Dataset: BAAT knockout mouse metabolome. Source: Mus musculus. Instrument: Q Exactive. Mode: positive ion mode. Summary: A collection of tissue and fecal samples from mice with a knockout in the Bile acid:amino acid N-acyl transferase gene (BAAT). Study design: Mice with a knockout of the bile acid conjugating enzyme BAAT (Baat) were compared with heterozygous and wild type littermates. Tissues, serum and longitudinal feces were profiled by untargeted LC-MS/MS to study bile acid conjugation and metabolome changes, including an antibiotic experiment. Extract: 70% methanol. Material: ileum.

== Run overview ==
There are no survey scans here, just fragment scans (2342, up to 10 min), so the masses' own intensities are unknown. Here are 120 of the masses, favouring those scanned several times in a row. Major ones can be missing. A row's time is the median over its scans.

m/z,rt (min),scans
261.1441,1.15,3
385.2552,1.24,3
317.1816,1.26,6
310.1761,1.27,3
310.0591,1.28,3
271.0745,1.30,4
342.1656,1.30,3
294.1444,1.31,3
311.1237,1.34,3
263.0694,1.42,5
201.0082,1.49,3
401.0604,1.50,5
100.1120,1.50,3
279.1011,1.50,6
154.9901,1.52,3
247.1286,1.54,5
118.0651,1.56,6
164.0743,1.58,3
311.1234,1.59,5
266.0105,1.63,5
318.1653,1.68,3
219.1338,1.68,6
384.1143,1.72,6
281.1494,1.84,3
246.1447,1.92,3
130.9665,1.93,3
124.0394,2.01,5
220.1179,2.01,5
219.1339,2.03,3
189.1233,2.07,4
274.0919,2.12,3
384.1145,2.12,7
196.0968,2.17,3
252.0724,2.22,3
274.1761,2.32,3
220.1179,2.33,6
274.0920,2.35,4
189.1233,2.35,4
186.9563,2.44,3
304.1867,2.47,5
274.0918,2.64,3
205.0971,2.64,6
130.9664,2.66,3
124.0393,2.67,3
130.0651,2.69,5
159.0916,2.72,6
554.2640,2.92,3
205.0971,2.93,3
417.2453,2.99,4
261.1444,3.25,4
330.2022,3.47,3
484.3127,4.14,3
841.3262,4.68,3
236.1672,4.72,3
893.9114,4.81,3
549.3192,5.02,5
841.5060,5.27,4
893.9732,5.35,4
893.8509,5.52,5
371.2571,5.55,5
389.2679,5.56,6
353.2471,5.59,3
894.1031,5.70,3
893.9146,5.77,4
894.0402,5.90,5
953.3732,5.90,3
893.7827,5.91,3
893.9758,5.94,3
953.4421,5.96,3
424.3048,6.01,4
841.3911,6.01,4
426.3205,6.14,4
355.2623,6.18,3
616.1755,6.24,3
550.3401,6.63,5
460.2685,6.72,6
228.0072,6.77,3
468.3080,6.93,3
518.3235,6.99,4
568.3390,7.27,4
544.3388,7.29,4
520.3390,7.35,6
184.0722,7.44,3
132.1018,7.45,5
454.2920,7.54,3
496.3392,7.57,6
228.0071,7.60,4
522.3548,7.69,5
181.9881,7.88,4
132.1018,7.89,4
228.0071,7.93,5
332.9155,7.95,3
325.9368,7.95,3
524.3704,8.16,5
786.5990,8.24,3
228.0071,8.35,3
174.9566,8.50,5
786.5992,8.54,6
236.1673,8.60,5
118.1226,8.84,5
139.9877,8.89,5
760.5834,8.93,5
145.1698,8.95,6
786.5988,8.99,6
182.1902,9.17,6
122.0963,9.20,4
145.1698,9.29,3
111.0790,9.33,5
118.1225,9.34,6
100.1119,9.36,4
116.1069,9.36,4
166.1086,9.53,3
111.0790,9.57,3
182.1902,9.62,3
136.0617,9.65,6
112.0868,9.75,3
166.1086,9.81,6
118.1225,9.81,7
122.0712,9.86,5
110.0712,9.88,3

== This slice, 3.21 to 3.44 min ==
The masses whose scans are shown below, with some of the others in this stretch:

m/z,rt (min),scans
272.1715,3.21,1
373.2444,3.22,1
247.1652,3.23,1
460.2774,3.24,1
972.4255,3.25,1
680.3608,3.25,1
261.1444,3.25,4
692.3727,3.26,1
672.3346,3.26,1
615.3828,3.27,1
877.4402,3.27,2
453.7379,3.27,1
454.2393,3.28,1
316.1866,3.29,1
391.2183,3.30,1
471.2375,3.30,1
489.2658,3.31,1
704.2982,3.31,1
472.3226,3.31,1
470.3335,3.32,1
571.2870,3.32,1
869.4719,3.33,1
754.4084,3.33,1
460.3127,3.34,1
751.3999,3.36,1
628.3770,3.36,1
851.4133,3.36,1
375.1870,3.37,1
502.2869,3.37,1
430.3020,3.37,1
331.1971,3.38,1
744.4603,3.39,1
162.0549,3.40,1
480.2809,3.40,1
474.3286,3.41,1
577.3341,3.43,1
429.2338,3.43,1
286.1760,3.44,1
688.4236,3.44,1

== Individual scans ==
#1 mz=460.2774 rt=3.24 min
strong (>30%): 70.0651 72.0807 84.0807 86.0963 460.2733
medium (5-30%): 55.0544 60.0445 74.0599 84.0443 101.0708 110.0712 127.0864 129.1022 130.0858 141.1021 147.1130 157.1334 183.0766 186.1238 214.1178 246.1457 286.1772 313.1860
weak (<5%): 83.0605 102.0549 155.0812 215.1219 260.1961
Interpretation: Tentative composition C20H38N5O7+. A better scan would help confirm this. Confidence 0.52.
Assigned peaks:
  55.0544 C4H7+
  60.0445 C2H6NO+
  70.0651 C4H8N+
  72.0807 C4H10N+
  74.0599 C3H8NO+
  83.0605 C4H7N2+
  84.0443 C4H6NO+
  84.0807 C5H10N+
  86.0963 C5H12N+
  101.0708 C4H9N2O+
  102.0549 C4H8NO2+
  110.0712 C5H8N3+
  127.0864 C6H11N2O+
  129.1022 C6H13N2O+
  130.0858 C6H12NO2+
  141.1021 C7H13N2O+
  147.1130 C6H15N2O2+
  155.0812 C7H11N2O2+
  157.1334 C8H17N2O+
  183.0766 C8H11N2O3+
  186.1238 C8H16N3O2+
  214.1178 C9H16N3O3+
  260.1961 C12H26N3O3+
  313.1860 C14H25N4O4+
  460.2733 C20H38N5O7+ (precursor)

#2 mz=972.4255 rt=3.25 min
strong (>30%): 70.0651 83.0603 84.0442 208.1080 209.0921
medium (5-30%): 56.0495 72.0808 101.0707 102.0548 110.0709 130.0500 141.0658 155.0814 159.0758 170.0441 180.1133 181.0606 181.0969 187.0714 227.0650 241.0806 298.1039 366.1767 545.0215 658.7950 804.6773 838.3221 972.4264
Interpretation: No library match. No confident formula. Low-mass fragments fit 159.0758 C6H11N2O3+, 155.0814 C7H11N2O2+, 141.0658 C6H9N2O2+, 130.0500 C5H8NO3+, 110.0709 C5H8N3+, 102.0548 C4H8NO2+, 101.0707 C4H9N2O+, 84.0442 C4H6NO+, 83.0603 C4H7N2+, 72.0808 C4H10N+, 70.0651 C4H8N+, 56.0495 C3H6N+.

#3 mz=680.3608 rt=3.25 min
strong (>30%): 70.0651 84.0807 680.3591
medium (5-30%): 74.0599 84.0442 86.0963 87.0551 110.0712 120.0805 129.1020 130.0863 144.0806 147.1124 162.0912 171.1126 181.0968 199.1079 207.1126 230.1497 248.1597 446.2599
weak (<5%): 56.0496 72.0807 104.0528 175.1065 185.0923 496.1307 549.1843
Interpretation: Ion C31H50N7O10+, likely [M+H]+ of C31H49N7O10; structure open. Confidence 0.96. Likely class: Polypeptides.
Assigned peaks:
  56.0496 C3H6N+
  70.0651 C4H8N+
  74.0599 C3H8NO+
  84.0442 C4H6NO+
  84.0807 C5H10N+
  86.0963 C5H12N+
  87.0551 C3H7N2O+
  110.0712 C5H8N3+
  120.0805 C8H10N+
  129.1020 C6H13N2O+
  130.0863 C6H12NO2+
  144.0806 C10H10N+
  147.1124 C6H15N2O2+
  162.0912 C10H12NO+
  171.1126 C8H15N2O2+
  181.0968 C9H13N2O2+
  185.0923 C8H13N2O3+
  199.1079 C9H15N2O3+
  207.1126 C11H15N2O2+
  230.1497 C10H20N3O3+
  248.1597 C10H22N3O4+
  446.2599 C19H36N5O7+
  680.3591 C31H50N7O10+ (precursor)
Possible structures for C31H49N7O10 [M+H]+ (probability):
  0.19 CC(O)C(NC(=O)C(NC(=O)C1CCCN1C(=O)C(Cc1ccccc1)NC(=O)C(N)CO)C(C)O)C(=O)NC(CCCCN)C(=O)O (in silico)
  0.81 none of these

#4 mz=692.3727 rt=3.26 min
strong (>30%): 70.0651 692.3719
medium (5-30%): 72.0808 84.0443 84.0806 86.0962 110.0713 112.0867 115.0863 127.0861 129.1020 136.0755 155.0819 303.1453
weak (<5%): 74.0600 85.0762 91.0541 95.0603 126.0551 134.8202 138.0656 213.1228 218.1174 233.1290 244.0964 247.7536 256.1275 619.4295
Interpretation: Ion C31H50N9O9+, likely [M+H]+ of C31H49N9O9; structure open. Confidence 0.88.
Assigned peaks:
  70.0651 C4H8N+
  72.0808 C4H10N+
  84.0443 C4H6NO+
  84.0806 C5H10N+
  85.0762 C4H9N2+
  86.0962 C5H12N+
  91.0541 C7H7+
  95.0603 C5H7N2+
  110.0713 C5H8N3+
  112.0867 C5H10N3+
  115.0863 C5H11N2O+
  127.0861 C6H11N2O+
  129.1020 C6H13N2O+
  136.0755 C8H10NO+
  138.0656 C6H8N3O+
  155.0819 C7H11N2O2+
  213.1228 C10H17N2O3+
  233.1290 C13H17N2O2+
  244.0964 C14H14NO3+
  303.1453 C15H19N4O3+
  692.3719 C31H50N9O9+ (precursor)
Possible structures for C31H49N9O9 [M+H]+ (probability):
  0.14 CC(C)C(NC(=O)C(NC(=O)CNC(=O)C1CCCN1C(=O)C(CCCNC(=N)N)NC(=O)C(N)Cc1ccc(O)cc1)C(C)O)C(=O)O (in silico)
  0.86 none of these

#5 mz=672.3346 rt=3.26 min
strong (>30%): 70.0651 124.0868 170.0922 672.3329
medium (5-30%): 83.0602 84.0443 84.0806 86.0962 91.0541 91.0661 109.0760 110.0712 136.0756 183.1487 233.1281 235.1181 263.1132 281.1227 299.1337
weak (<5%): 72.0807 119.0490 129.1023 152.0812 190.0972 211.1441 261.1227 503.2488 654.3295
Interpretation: Ion C32H46N7O9+, likely [M+H]+ of C32H45N7O9; structure open. Confidence 0.98.
Assigned peaks:
  70.0651 C4H8N+
  72.0807 C4H10N+
  83.0602 C4H7N2+
  84.0443 C4H6NO+
  84.0806 C5H10N+
  86.0962 C5H12N+
  91.0541 C7H7+
  109.0760 C6H9N2+
  110.0712 C5H8N3+
  124.0868 C6H10N3+
  136.0756 C8H10NO+
  170.0922 C7H12N3O2+
  183.1487 C10H19N2O+
  190.0972 C10H12N3O+
  233.1281 C13H17N2O2+
  261.1227 C14H17N2O3+
  281.1227 C11H21O8+
  503.2488 C25H35N4O7+
  672.3329 C32H46N7O9+ (precursor)

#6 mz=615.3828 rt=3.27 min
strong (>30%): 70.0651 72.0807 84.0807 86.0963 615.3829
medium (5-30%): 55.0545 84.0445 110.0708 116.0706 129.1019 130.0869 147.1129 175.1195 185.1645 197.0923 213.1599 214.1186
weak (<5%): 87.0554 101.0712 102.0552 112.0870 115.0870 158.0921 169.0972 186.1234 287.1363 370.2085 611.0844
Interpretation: Ion C27H51N8O8+, likely [M+H]+ of C27H50N8O8; structure open. Confidence 0.93.
Assigned peaks:
  55.0545 C4H7+
  70.0651 C4H8N+
  72.0807 C4H10N+
  84.0445 C4H6NO+
  84.0807 C5H10N+
  86.0963 C5H12N+
  101.0712 C4H9N2O+
  102.0552 C4H8NO2+
  110.0708 C5H8N3+
  112.0870 C5H10N3+
  116.0706 C5H10NO2+
  129.1019 C6H13N2O+
  130.0869 C6H12NO2+
  147.1129 C6H15N2O2+
  158.0921 C6H12N3O2+
  175.1195 C6H15N4O2+
  185.1645 C10H21N2O+
  197.0923 C9H13N2O3+
  213.1599 C11H21N2O2+
  214.1186 C9H16N3O3+
  370.2085 C16H28N5O5+
  615.3829 C27H51N8O8+ (precursor)
Possible structures for C27H50N8O8 [M+H]+ (probability):
  0.11 CC(C)C(N)C(=O)NC(CC(N)=O)C(=O)NC(C(=O)NCC(=O)NC(C(=O)NC(CCCCN)C(=O)O)C(C)C)C(C)C (in silico)
  0.89 none of these

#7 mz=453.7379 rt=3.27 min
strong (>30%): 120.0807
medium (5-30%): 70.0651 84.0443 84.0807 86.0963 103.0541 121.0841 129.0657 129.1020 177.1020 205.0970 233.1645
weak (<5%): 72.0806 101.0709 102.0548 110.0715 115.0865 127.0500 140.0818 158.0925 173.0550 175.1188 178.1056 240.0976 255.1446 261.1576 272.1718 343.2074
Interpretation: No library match. No confident formula. Low-mass fragments fit 129.1020 C6H13N2O+, 129.0657 C5H9N2O2+, 120.0807 C8H10N+, 103.0541 C8H7+, 86.0963 C5H12N+, 84.0807 C5H10N+, 84.0443 C4H6NO+, 70.0651 C4H8N+.

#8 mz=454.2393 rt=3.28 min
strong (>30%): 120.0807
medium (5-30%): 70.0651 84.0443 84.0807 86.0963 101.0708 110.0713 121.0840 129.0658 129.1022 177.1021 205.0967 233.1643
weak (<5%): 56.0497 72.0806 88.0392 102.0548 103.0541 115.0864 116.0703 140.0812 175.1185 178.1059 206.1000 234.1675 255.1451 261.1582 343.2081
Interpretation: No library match. Ranked ion formulas (unconfirmed): C18H36N3O10+, score 0.32. Low-mass fragments fit 129.1022 C6H13N2O+, 129.0658 C5H9N2O2+, 120.0807 C8H10N+, 110.0713 C5H8N3+, 101.0708 C4H9N2O+, 86.0963 C5H12N+, 84.0807 C5H10N+, 84.0443 C4H6NO+, 70.0651 C4H8N+.

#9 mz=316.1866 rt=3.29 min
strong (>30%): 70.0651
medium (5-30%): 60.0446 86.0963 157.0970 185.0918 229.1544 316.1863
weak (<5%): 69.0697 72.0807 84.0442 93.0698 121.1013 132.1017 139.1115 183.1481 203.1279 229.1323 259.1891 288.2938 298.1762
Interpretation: Tentatively Ser-Pro-Ile, CCC(C)C(NC(=O)C1CCCN1C(=O)C(N)CO)C(=O)O or a related isomer (C14H25N3O5, [M+H]+). Confidence 0.56.
Assigned peaks:
  60.0446 C2H6NO+
  70.0651 C4H8N+
  86.0963 C5H12N+
  157.0970 C7H13N2O2+
  185.0918 C8H13N2O3+
  229.1544 C11H21N2O3+
  316.1863 C14H26N3O5+ (precursor)

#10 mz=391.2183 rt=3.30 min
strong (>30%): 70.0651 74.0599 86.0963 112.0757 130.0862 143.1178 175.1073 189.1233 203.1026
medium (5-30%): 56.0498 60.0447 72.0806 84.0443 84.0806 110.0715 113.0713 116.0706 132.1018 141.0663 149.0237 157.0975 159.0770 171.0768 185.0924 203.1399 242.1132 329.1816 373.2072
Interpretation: Ion C16H31N4O7+, likely [M+H]+ of C16H30N4O7; structure open. Confidence 0.95. Likely class: Polypeptides.
Assigned peaks:
  56.0498 C3H6N+
  60.0447 C2H6NO+
  70.0651 C4H8N+
  72.0806 C4H10N+
  74.0599 C3H8NO+
  84.0443 C4H6NO+
  84.0806 C5H10N+
  86.0963 C5H12N+
  110.0715 C5H8N3+
  112.0757 C6H10NO+
  113.0713 C5H9N2O+
  116.0706 C5H10NO2+
  130.0862 C6H12NO2+
  132.1018 C6H14NO2+
  141.0663 C6H9N2O2+
  143.1178 C7H15N2O+
  149.0237 C8H5O3+
  157.0975 C7H13N2O2+
  159.0770 C6H11N2O3+
  171.0768 C7H11N2O3+
  175.1073 C7H15N2O3+
  185.0924 C8H13N2O3+
  189.1233 C8H17N2O3+
  203.1026 C8H15N2O4+
  242.1132 C10H16N3O4+
  329.1816 C14H25N4O5+
  373.2072 C16H29N4O6+
Possible structures for C16H30N4O7 [M+H]+ (probability):
  0.05 CCC(C)C(NC(=O)CNC(=O)C(NC(=O)C(N)C(C)O)C(C)O)C(=O)O (in silico)
  0.05 CC(C)CC(NC(=O)CNC(=O)C(NC(=O)C(N)C(C)O)C(C)O)C(=O)O (in silico)
  0.90 none of these

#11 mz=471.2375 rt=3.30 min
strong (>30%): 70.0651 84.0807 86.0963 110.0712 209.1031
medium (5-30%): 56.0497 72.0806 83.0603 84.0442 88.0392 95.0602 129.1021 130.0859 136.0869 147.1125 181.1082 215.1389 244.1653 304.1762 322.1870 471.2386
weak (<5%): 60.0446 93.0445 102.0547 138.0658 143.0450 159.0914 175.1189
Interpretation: Ion C20H35N6O5S+, likely [M+H]+ of C20H34N6O5S; structure open. Confidence 0.91.
Assigned peaks:
  56.0497 C3H6N+
  60.0446 C2H6NO+
  70.0651 C4H8N+
  72.0806 C4H10N+
  83.0603 C4H7N2+
  84.0442 C4H6NO+
  84.0807 C5H10N+
  86.0963 C5H12N+
  88.0392 C3H6NO2+
  93.0445 C5H5N2+
  95.0602 C5H7N2+
  110.0712 C5H8N3+
  129.1021 C6H13N2O+
  130.0859 C6H12NO2+
  136.0869 C7H10N3+
  147.1125 C6H15N2O2+
  159.0914 C10H11N2+
  181.1082 C8H13N4O+
  209.1031 C9H13N4O2+
  215.1389 C10H19N2O3+
  244.1653 C11H22N3O3+
  304.1762 C15H22N5O2+
  322.1870 C15H24N5O3+
  471.2386 C20H35N6O5S+ (precursor)
Possible structures for C20H34N6O5S [M+H]+ (probability):
  0.10 CSCCC(NC(=O)C(CC(C)C)NC(=O)C(C)NC(=O)C(N)Cc1cnc[nH]1)C(=O)O (in silico)
  0.05 CCC(C)C(NC(=O)C(C)NC(=O)C(N)Cc1cnc[nH]1)C(=O)NC(CCSC)C(=O)O (in silico)
  0.85 none of these

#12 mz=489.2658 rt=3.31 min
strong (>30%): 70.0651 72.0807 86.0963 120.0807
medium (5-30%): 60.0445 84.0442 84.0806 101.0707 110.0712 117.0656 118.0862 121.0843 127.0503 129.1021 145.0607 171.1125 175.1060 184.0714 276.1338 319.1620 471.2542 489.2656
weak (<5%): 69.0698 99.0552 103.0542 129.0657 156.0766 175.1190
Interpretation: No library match. Ranked ion formulas (unconfirmed): C20H37N6O8+, score 0.08. Low-mass fragments fit 171.1125 C8H15N2O2+, 145.0607 C5H9N2O3+, 129.1021 C6H13N2O+, 127.0503 C5H7N2O2+, 120.0807 C8H10N+, 118.0862 C5H12NO2+, 117.0656 C4H9N2O2+, 110.0712 C5H8N3+, 101.0707 C4H9N2O+, 86.0963 C5H12N+, 84.0806 C5H10N+, 84.0442 C4H6NO+, 72.0807 C4H10N+, 70.0651 C4H8N+, 60.0445 C2H6NO+.

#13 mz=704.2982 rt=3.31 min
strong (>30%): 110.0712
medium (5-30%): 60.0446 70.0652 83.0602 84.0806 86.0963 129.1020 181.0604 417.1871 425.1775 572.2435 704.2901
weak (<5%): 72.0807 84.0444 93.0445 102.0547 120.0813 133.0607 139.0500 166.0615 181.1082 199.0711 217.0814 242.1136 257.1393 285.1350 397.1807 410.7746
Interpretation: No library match. Ranked ion formulas (unconfirmed): C29H46N5O15+, score 0.27. Low-mass fragments fit 129.1020 C6H13N2O+, 110.0712 C5H8N3+, 86.0963 C5H12N+, 84.0806 C5H10N+, 83.0602 C4H7N2+, 70.0652 C4H8N+, 60.0446 C2H6NO+.

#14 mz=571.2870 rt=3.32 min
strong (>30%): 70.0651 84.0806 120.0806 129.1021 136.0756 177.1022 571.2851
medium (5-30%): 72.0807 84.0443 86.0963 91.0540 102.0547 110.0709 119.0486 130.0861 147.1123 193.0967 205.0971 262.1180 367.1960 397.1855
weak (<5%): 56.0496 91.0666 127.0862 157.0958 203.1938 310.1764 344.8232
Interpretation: Ion C28H39N6O7+, likely [M+H]+ of C28H38N6O7; structure open. Confidence 0.99.
Assigned peaks:
  70.0651 C4H8N+
  72.0807 C4H10N+
  84.0443 C4H6NO+
  84.0806 C5H10N+
  86.0963 C5H12N+
  91.0540 C7H7+
  102.0547 C4H8NO2+
  110.0709 C5H8N3+
  119.0486 C8H7O+
  120.0806 C8H10N+
  129.1021 C6H13N2O+
  130.0861 C6H12NO2+
  136.0756 C8H10NO+
  147.1123 C6H15N2O2+
  177.1022 C10H13N2O+
  193.0967 C10H13N2O2+
  205.0971 C11H13N2O2+
  262.1180 C13H16N3O3+
  367.1960 C17H27N4O5+
  397.1855 C21H25N4O4+
  571.2851 C28H39N6O7+ (precursor)
Possible structures for C28H38N6O7 [M+H]+ (probability):
  0.22 NCCCCC(NC(=O)C(Cc1ccc(O)cc1)NC(=O)CNC(=O)C(Cc1ccccc1)NC(=O)CN)C(=O)O (in silico)
  0.03 NCCCCC(NC(=O)C(Cc1ccccc1)NC(=O)CNC(=O)CNC(=O)C(N)Cc1ccc(O)cc1)C(=O)O
  0.75 none of these

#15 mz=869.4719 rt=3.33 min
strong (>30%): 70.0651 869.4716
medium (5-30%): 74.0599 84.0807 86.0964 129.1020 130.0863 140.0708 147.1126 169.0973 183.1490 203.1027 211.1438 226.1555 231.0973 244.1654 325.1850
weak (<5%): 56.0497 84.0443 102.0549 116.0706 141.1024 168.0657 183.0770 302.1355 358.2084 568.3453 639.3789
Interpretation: Tentatively CC(C)CC(NC(=O)C1CCCN1C(=O)C(C)NC(=O)C(CCC(=O)O)NC(=O)C(N)C(C)O)C(=O)NC(CC(N)=O)C(=O)N1CCCC1C(=O)NC(CCCCN)C(=O)O or a related isomer (C38H64N10O13, [M+H]+). Confidence 0.50.
Assigned peaks:
  70.0651 C4H8N+
  74.0599 C3H8NO+
  84.0807 C5H10N+
  86.0964 C5H12N+
  129.1020 C6H13N2O+
  130.0863 C6H12NO2+
  140.0708 C7H10NO2+
  141.1024 C7H13N2O+
  147.1126 C6H15N2O2+
  169.0973 C8H13N2O2+
  183.1490 C10H19N2O+
  203.1027 C8H15N2O4+
  211.1438 C11H19N2O2+
  226.1555 C11H20N3O2+
  231.0973 C9H15N2O5+
  244.1654 C11H22N3O3+
  869.4716 C38H65N10O13+ (precursor)
Possible structures for C38H64N10O13 [M+H]+ (probability):
  0.35 CC(C)CC(NC(=O)C1CCCN1C(=O)C(C)NC(=O)C(CCC(=O)O)NC(=O)C(N)C(C)O)C(=O)NC(CC(N)=O)C(=O)N1CCCC1C(=O)NC(CCCCN)C(=O)O
  0.03 CCC(C)C(NC(=O)C1CCCN1C(=O)C(C)NC(=O)C(CCC(=O)O)NC(=O)C(N)C(C)O)C(=O)NC(CC(N)=O)C(=O)N1CCCC1C(=O)NC(CCCCN)C(=O)O (in silico)
  0.62 none of these

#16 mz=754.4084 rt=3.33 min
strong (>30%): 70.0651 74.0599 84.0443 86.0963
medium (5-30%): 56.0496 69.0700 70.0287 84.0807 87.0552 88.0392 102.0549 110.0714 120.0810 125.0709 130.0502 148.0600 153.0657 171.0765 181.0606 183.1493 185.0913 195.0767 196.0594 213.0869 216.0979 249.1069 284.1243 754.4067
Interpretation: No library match. Ranked ion formulas (unconfirmed): C35H61N3NaO13+, score 0.08. Low-mass fragments fit 171.0765 C7H11N2O3+, 153.0657 C7H9N2O2+, 130.0502 C5H8NO3+, 125.0709 C6H9N2O+, 120.0810 C8H10N+, 110.0714 C5H8N3+, 102.0549 C4H8NO2+, 88.0392 C3H6NO2+, 87.0552 C3H7N2O+, 86.0963 C5H12N+, 84.0807 C5H10N+, 84.0443 C4H6NO+, 74.0599 C3H8NO+, 70.0651 C4H8N+, 70.0287 C3H4NO+, 69.0700 C5H9+, 56.0496 C3H6N+.

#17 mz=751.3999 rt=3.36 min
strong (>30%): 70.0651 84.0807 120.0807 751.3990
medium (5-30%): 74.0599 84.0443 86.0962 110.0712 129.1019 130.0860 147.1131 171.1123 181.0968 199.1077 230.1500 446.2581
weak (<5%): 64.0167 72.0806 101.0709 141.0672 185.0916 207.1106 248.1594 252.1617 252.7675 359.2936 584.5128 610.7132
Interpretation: Tentative composition C34H55N8O11+. Confidence 0.59.
Assigned peaks:
  70.0651 C4H8N+
  72.0806 C4H10N+
  74.0599 C3H8NO+
  84.0443 C4H6NO+
  84.0807 C5H10N+
  86.0962 C5H12N+
  110.0712 C5H8N3+
  120.0807 C8H10N+
  129.1019 C6H13N2O+
  130.0860 C6H12NO2+
  147.1131 C6H15N2O2+
  171.1123 C8H15N2O2+
  181.0968 C9H13N2O2+
  185.0916 C8H13N2O3+
  199.1077 C9H15N2O3+
  230.1500 C10H20N3O3+
  248.1594 C10H22N3O4+
  751.3990 C34H55N8O11+ (precursor)

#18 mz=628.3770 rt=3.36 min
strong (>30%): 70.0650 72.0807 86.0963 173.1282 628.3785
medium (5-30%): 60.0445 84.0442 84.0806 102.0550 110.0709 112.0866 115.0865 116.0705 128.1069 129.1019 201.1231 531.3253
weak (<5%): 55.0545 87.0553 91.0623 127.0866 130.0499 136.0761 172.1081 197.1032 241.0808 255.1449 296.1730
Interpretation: Tentative composition C27H50N9O8+. Confidence 0.69.
Assigned peaks:
  55.0545 C4H7+
  60.0445 C2H6NO+
  70.0650 C4H8N+
  72.0807 C4H10N+
  84.0442 C4H6NO+
  84.0806 C5H10N+
  86.0963 C5H12N+
  87.0553 C3H7N2O+
  102.0550 C4H8NO2+
  110.0709 C5H8N3+
  112.0866 C5H10N3+
  115.0865 C5H11N2O+
  116.0705 C5H10NO2+
  127.0866 C6H11N2O+
  128.1069 C7H14NO+
  129.1019 C6H13N2O+
  130.0499 C5H8NO3+
  136.0761 C8H10NO+
  172.1081 C7H14N3O2+
  173.1282 C8H17N2O2+
  197.1032 C8H13N4O2+
  201.1231 C9H17N2O3+
  241.0808 C10H13N2O5+
  255.1449 C11H19N4O3+
  531.3253 C22H43N8O7+
  628.3785 C27H50N9O8+ (precursor)

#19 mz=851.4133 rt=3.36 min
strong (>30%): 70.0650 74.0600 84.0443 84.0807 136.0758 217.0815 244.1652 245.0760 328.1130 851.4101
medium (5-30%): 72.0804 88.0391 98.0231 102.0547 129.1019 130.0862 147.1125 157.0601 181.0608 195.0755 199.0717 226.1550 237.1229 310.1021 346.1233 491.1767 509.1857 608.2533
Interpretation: Ion C38H59N8O14+, likely [M+H]+ of C38H58N8O14; structure open. Confidence 0.94.
Assigned peaks:
  70.0650 C4H8N+
  72.0804 C4H10N+
  74.0600 C3H8NO+
  84.0443 C4H6NO+
  84.0807 C5H10N+
  88.0391 C3H6NO2+
  98.0231 C4H4NO2+
  102.0547 C4H8NO2+
  129.1019 C6H13N2O+
  130.0862 C6H12NO2+
  136.0758 C8H10NO+
  147.1125 C6H15N2O2+
  157.0601 C6H9N2O3+
  181.0608 C8H9N2O3+
  195.0755 C9H11N2O3+
  217.0815 C8H13N2O5+
  226.1550 C11H20N3O2+
  237.1229 C12H17N2O3+
  244.1652 C11H22N3O3+
  245.0760 C9H13N2O6+
  310.1021 C13H16N3O6+
  851.4101 C38H59N8O14+ (precursor)
Possible structures for C38H58N8O14 [M+H]+ (probability):
  0.15 CC(C)C(NC(=O)C(Cc1ccc(O)cc1)NC(=O)C(NC(=O)C(CCC(=O)O)NC(=O)C(N)CC(=O)O)C(C)O)C(=O)N1CCCC1C(=O)NC(CCCCN)C(=O)O (in silico)
  0.85 none of these

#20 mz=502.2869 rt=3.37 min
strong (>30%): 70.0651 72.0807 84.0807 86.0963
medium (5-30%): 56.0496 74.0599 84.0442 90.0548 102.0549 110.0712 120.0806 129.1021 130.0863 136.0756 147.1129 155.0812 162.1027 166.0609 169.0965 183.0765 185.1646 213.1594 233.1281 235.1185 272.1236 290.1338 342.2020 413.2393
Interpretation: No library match. Ranked ion formulas (unconfirmed): C22H40N5O8+, score 0.16. Low-mass fragments fit 155.0812 C7H11N2O2+, 147.1129 C6H15N2O2+, 136.0756 C8H10NO+, 130.0863 C6H12NO2+, 129.1021 C6H13N2O+, 120.0806 C8H10N+, 110.0712 C5H8N3+, 102.0549 C4H8NO2+, 90.0548 C3H8NO2+, 86.0963 C5H12N+, 84.0807 C5H10N+, 84.0442 C4H6NO+, 74.0599 C3H8NO+, 72.0807 C4H10N+, 70.0651 C4H8N+, 56.0496 C3H6N+.

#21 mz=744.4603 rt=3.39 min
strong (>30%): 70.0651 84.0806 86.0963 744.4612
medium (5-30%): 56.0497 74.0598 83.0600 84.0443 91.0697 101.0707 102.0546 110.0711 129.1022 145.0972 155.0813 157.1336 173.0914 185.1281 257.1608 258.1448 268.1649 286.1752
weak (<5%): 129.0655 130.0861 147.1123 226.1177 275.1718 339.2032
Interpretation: The ion is C33H62N9O10+. Confidence 0.95.
Assigned peaks:
  56.0497 C3H6N+
  70.0651 C4H8N+
  74.0598 C3H8NO+
  83.0600 C4H7N2+
  84.0443 C4H6NO+
  84.0806 C5H10N+
  86.0963 C5H12N+
  101.0707 C4H9N2O+
  102.0546 C4H8NO2+
  110.0711 C5H8N3+
  129.0655 C5H9N2O2+
  129.1022 C6H13N2O+
  130.0861 C6H12NO2+
  145.0972 C6H13N2O2+
  155.0813 C7H11N2O2+
  157.1336 C8H17N2O+
  173.0914 C7H13N2O3+
  185.1281 C9H17N2O2+
  226.1177 C10H16N3O3+
  257.1608 C11H21N4O3+
  268.1649 C13H22N3O3+
  286.1752 C13H24N3O4+
  744.4612 C33H62N9O10+ (precursor)

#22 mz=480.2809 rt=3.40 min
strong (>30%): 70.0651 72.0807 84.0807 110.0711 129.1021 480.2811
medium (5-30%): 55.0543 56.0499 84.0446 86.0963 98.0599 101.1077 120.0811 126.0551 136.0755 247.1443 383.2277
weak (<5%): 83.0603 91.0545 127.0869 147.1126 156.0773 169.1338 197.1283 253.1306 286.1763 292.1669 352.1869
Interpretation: Ion C23H38N5O6+, likely [M+H]+ of C23H37N5O6; structure open. Confidence 0.72.
Assigned peaks:
  55.0543 C4H7+
  56.0499 C3H6N+
  70.0651 C4H8N+
  72.0807 C4H10N+
  84.0446 C4H6NO+
  84.0807 C5H10N+
  86.0963 C5H12N+
  91.0545 C7H7+
  98.0599 C5H8NO+
  101.1077 C5H13N2+
  110.0711 C5H8N3+
  120.0811 C8H10N+
  126.0551 C6H8NO2+
  129.1021 C6H13N2O+
  136.0755 C8H10NO+
  156.0773 C6H10N3O2+
  169.1338 C9H17N2O+
  247.1443 C14H19N2O2+
  352.1869 C17H26N3O5+
  383.2277 C18H31N4O5+
  480.2811 C23H38N5O6+ (precursor)

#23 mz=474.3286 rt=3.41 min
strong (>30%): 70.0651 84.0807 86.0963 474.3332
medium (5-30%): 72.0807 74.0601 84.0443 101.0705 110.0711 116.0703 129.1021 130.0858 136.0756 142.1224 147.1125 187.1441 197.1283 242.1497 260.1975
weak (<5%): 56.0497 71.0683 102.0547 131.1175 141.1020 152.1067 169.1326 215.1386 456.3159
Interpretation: Ion C22H44N5O6+, likely [M+H]+ of C22H43N5O6; structure open. Confidence 0.96.
Assigned peaks:
  56.0497 C3H6N+
  70.0651 C4H8N+
  72.0807 C4H10N+
  74.0601 C3H8NO+
  84.0443 C4H6NO+
  84.0807 C5H10N+
  86.0963 C5H12N+
  101.0705 C4H9N2O+
  102.0547 C4H8NO2+
  110.0711 C5H8N3+
  116.0703 C5H10NO2+
  129.1021 C6H13N2O+
  130.0858 C6H12NO2+
  136.0756 C8H10NO+
  141.1020 C7H13N2O+
  142.1224 C8H16NO+
  147.1125 C6H15N2O2+
  152.1067 C9H14NO+
  169.1326 C9H17N2O+
  187.1441 C9H19N2O2+
  197.1283 C10H17N2O2+
  215.1386 C10H19N2O3+
  242.1497 C11H20N3O3+
  260.1975 C12H26N3O3+
  456.3159 C22H42N5O5+
  474.3332 C22H44N5O6+ (precursor)

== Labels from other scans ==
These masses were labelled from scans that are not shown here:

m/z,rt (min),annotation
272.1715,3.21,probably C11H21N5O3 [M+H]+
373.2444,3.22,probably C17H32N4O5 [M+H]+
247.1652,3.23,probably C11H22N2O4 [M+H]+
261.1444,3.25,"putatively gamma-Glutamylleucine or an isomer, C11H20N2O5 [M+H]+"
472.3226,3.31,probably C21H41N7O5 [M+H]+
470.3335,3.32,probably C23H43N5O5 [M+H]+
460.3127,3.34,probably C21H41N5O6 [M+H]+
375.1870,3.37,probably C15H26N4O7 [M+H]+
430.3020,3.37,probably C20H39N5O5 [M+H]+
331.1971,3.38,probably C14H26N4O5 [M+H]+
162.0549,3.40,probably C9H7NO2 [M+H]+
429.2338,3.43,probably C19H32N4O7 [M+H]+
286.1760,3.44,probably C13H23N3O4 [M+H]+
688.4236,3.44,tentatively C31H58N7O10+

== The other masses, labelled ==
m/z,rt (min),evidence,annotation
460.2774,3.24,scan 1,tentatively C20H38N5O7+
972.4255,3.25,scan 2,unknown
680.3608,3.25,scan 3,probably C31H49N7O10 [M+H]+
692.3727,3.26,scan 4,probably C31H49N9O9 [M+H]+
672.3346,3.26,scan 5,probably C32H45N7O9 [M+H]+
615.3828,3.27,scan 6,probably C27H50N8O8 [M+H]+
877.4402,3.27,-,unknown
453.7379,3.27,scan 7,unknown
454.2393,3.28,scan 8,unknown
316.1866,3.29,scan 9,"tentatively Ser-Pro-Ile or an isomer, C14H25N3O5 [M+H]+"
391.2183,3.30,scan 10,probably C16H30N4O7 [M+H]+
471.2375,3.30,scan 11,probably C20H34N6O5S [M+H]+
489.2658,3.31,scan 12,unknown
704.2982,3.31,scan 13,unknown
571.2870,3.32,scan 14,probably C28H38N6O7 [M+H]+
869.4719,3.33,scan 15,"tentatively CC(C)CC(NC(=O)C1CCCN1C(=O)C(C)NC(=O)C(CCC(=O)O)NC(=O)C(N)C(C)O)C(=O)NC(CC(N)=O)C(=O)N1CCCC1C(=O)NC(CCCCN)C(=O)O or an isomer, C38H64N10O13 [M+H]+"
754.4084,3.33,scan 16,unknown
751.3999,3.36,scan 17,tentatively C34H55N8O11+
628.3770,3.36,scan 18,tentatively C27H50N9O8+
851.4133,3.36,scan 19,probably C38H58N8O14 [M+H]+
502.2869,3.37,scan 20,unknown
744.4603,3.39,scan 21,C33H62N9O10+
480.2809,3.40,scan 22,probably C23H37N5O6 [M+H]+
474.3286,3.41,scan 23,probably C22H43N5O6 [M+H]+
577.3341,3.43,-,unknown